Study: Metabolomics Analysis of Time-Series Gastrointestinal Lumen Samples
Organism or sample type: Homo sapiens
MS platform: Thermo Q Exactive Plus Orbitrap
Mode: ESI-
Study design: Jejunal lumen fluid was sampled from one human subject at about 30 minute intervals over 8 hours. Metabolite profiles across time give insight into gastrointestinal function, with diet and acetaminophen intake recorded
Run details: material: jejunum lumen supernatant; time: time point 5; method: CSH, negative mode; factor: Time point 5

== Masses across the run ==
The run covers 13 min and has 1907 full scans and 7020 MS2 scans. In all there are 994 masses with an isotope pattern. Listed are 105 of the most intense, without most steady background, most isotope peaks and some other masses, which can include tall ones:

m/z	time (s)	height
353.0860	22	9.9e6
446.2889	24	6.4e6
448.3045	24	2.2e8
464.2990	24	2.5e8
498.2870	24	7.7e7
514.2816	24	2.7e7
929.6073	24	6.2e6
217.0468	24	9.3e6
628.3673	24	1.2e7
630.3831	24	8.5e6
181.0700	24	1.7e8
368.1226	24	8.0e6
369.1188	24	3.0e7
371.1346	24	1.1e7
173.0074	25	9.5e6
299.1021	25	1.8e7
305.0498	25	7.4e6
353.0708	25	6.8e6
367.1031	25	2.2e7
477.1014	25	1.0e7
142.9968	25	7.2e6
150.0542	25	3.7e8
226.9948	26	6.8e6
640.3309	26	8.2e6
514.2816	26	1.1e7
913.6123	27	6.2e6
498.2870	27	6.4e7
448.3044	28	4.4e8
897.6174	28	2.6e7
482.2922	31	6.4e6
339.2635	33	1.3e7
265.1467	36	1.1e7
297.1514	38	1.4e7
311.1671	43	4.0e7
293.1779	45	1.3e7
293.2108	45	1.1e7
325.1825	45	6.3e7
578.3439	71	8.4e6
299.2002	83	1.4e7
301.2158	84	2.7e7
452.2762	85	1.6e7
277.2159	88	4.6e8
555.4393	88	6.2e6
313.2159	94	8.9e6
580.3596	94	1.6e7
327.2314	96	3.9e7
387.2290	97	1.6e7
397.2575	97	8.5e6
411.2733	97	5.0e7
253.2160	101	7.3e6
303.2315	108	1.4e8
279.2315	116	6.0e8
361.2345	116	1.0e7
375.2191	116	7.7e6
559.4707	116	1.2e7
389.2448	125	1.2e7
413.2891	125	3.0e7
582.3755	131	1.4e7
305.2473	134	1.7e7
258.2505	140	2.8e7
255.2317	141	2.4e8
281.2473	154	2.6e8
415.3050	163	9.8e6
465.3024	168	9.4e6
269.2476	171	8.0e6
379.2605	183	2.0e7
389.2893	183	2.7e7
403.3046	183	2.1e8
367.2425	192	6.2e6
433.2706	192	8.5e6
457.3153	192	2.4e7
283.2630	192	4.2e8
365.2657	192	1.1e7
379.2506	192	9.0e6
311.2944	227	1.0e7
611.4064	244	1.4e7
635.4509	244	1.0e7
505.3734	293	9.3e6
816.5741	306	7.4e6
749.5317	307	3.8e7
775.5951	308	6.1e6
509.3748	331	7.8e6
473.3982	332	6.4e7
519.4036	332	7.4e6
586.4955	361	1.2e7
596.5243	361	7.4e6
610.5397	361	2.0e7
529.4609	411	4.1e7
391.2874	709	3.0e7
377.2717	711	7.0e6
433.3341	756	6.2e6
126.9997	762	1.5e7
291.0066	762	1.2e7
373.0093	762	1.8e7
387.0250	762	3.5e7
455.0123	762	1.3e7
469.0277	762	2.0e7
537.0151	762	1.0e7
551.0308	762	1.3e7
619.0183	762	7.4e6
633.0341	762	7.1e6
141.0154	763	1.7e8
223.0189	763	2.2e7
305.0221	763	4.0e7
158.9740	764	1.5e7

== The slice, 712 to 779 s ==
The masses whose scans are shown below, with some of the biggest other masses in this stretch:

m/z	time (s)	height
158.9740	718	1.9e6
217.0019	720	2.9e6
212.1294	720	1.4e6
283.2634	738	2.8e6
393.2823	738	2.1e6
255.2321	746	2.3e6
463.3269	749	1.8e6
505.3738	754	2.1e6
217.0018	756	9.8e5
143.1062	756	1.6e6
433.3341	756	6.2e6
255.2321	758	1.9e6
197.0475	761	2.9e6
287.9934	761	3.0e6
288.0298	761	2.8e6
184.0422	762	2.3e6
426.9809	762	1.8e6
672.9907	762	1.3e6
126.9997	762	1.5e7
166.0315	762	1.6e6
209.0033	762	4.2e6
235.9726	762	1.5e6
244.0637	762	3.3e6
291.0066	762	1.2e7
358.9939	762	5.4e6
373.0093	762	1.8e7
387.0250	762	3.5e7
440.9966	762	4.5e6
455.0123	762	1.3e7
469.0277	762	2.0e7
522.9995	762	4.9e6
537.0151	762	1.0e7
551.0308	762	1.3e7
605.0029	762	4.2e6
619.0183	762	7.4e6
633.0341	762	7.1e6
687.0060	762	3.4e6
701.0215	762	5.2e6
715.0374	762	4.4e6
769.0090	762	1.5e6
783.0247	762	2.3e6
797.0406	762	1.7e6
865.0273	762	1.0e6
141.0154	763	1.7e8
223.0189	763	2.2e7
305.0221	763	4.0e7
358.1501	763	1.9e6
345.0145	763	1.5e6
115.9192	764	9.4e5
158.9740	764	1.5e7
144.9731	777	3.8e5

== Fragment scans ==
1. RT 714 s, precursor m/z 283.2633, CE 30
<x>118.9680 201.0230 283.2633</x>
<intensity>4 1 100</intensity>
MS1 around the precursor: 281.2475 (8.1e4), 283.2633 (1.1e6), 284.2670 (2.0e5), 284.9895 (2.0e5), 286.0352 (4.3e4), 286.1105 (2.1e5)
Best ion formula, uncertain: C18H35O2-.

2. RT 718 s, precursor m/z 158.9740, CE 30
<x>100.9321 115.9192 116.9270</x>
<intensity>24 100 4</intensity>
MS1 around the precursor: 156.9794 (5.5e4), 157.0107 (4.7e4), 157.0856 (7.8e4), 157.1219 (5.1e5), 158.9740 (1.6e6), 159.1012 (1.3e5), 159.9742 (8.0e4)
Likely inorganic or metal-containing ion.

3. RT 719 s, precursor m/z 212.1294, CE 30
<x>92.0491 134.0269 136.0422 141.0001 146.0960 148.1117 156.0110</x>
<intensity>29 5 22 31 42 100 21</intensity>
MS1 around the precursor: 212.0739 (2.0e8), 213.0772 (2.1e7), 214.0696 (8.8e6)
No confident formula. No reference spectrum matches. The spectrum may be mixed.

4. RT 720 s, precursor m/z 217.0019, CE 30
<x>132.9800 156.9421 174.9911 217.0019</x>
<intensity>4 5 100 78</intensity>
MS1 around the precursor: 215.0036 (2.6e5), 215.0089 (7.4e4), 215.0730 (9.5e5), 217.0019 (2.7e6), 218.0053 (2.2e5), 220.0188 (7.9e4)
Precursor loses C2H2O to 174.9911. Formula candidates: C7H6ClN2O4- 0.13. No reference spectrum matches.

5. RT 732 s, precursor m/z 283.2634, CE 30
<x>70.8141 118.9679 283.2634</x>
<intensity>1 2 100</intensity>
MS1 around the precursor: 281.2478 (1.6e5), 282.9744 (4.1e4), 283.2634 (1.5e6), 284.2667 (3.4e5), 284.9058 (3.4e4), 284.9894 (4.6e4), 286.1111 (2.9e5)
Ion formula C18H35O2-; adduct and structure open. This scan alone may not settle the call.

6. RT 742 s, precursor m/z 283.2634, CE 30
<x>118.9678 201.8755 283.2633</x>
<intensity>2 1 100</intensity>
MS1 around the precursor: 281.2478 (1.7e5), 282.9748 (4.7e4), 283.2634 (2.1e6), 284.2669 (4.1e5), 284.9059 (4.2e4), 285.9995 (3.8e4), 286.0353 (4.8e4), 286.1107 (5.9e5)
Ion formula C18H35O2-; adduct and structure open. This scan alone may not settle the call.

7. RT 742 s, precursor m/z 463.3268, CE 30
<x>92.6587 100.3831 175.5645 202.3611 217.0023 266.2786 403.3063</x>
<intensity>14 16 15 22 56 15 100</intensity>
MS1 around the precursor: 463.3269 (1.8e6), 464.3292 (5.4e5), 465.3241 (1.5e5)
Best ion formula, uncertain: C24H47O8-. Much of the strong signal is not assigned to this ion.

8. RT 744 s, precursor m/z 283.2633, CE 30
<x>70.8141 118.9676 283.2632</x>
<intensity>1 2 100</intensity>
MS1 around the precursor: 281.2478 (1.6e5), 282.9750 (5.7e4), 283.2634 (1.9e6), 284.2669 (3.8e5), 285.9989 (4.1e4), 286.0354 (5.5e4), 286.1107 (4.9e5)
Ion formula C18H35O2-; adduct and structure open. This scan alone may not settle the call.

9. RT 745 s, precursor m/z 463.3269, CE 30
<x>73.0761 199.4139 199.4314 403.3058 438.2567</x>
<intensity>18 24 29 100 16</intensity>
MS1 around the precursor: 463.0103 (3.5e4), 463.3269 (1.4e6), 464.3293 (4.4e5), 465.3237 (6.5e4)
Best ion formula, uncertain: C24H47O8-.
Peaks:
403.3058 C22H43O6- loss of C2H4O2
Possible structures for C22H44O6 [M+CH3COO]- (probability):
2-hexadecoxy-6-(hydroxymethyl)oxane-3,4,5-triol, CCCCCCCCCCCCCCCCOC1OC(CO)C(O)C(O)C1O, p=0.22
none of these, p=0.78

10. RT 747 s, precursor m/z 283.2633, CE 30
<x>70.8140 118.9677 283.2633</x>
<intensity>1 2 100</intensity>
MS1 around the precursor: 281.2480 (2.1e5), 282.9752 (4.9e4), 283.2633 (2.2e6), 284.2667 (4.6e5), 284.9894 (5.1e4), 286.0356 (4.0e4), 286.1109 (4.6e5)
Ion formula C18H35O2-; adduct and structure open. This scan alone may not settle the call.

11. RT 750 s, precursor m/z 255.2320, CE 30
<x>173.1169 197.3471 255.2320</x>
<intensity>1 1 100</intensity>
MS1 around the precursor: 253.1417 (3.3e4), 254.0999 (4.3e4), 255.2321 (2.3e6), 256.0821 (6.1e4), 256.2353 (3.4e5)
Best ion formula, uncertain: C16H31O2-. This scan alone may not settle the call.

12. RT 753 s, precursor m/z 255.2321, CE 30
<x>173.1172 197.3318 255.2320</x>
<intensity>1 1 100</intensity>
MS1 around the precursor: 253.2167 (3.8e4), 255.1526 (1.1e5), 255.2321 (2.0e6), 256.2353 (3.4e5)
Best ion formula, uncertain: C16H31O2-. This scan alone may not settle the call.

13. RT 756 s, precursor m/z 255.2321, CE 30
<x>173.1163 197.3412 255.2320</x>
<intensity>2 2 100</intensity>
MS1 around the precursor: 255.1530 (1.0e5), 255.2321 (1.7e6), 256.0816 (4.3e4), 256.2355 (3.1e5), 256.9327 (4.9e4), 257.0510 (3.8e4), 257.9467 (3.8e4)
Ion formula C16H31O2-; adduct and structure open. This scan alone may not settle the call.

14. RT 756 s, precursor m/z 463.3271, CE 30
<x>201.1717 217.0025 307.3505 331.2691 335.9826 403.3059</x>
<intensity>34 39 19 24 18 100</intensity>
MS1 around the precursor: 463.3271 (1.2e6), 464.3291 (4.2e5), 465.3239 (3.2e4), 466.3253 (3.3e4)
Best ion formula, uncertain: C24H47O8-. This scan alone may not settle the call.

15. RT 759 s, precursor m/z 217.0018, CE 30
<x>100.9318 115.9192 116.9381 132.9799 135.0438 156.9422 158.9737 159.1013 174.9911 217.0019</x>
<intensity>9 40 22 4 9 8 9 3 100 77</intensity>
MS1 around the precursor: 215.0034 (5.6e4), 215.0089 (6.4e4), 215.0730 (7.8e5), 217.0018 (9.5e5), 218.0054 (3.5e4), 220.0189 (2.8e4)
Likely inorganic or metal-containing ion.

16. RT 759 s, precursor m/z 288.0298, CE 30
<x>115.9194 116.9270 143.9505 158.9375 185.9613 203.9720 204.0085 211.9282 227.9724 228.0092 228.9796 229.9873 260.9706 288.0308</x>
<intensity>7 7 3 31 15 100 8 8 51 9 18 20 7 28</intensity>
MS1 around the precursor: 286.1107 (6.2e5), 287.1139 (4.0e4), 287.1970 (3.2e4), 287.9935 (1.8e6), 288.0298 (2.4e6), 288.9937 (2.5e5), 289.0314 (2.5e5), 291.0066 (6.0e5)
Likely inorganic or metal-containing ion.

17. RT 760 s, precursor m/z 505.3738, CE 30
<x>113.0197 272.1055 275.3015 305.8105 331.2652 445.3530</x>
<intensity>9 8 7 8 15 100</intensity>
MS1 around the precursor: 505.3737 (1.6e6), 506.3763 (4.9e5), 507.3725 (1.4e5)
Best ion formula, uncertain: C27H53O8-.
Peaks:
445.3530 C25H49O6- loss of C2H4O2

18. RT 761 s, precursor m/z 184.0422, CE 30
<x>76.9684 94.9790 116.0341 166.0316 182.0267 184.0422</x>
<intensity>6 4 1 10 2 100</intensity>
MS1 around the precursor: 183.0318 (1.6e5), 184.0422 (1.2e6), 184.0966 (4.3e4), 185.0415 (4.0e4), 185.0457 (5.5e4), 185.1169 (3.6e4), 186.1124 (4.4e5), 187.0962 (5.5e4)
Precursor loses H2O to 166.0316. No confident formula. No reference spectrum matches.

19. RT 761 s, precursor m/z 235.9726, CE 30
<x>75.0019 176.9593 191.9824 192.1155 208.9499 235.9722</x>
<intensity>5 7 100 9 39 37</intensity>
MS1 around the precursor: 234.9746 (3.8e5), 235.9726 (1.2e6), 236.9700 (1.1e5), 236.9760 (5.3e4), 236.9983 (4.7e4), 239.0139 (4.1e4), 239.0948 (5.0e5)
Likely inorganic or metal-containing ion.

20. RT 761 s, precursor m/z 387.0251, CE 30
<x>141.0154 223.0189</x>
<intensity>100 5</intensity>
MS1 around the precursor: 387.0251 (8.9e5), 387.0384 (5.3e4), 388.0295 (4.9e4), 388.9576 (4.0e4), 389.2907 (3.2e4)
Reads as salt cluster ion (C10H15O10Na4-).

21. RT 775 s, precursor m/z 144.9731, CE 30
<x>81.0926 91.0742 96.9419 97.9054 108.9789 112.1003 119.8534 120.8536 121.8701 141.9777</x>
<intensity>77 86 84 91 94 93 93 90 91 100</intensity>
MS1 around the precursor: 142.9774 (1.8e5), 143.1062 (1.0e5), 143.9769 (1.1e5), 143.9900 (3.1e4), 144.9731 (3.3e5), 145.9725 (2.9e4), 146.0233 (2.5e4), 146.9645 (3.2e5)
Likely inorganic or metal-containing ion.

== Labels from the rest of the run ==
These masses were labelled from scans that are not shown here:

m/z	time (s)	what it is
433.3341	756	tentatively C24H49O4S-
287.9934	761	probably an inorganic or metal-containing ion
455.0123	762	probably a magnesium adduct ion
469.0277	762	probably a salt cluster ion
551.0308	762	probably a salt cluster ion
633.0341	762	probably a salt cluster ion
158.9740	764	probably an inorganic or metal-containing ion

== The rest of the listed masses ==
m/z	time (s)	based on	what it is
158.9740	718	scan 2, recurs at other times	probably an inorganic or metal-containing ion (perhaps background, or a peak's tail)
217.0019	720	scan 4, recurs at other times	unlabelled (perhaps background, or a peak's tail)
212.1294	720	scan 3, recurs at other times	unlabelled (perhaps background, or a peak's tail)
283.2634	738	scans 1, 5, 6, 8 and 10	tentatively C18H35O2-
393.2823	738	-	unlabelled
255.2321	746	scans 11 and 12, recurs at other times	tentatively C16H31O2- (perhaps background, or a peak's tail)
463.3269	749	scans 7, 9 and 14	tentatively C24H47O8- (the spectrum may be mixed)
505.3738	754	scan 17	tentatively C27H53O8-
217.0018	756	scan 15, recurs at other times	probably an inorganic or metal-containing ion (perhaps background, or a peak's tail)
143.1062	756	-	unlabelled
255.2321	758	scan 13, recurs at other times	probably C16H31O2- (perhaps background, or a peak's tail)
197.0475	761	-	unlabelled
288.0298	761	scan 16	probably an inorganic or metal-containing ion
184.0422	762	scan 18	unlabelled
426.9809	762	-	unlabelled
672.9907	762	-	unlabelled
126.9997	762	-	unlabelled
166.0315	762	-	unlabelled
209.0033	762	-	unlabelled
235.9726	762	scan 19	probably an inorganic or metal-containing ion
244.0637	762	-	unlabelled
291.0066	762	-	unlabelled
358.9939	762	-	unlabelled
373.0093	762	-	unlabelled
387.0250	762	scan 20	probably a salt cluster ion
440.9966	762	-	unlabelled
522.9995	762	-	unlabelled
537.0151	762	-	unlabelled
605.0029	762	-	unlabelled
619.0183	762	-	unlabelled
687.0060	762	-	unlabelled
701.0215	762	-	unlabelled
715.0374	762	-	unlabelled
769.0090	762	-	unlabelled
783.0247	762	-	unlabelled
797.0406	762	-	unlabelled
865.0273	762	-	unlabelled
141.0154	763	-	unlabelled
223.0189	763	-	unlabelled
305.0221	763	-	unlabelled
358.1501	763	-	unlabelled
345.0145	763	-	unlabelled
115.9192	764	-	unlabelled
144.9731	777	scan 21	probably an inorganic or metal-containing ion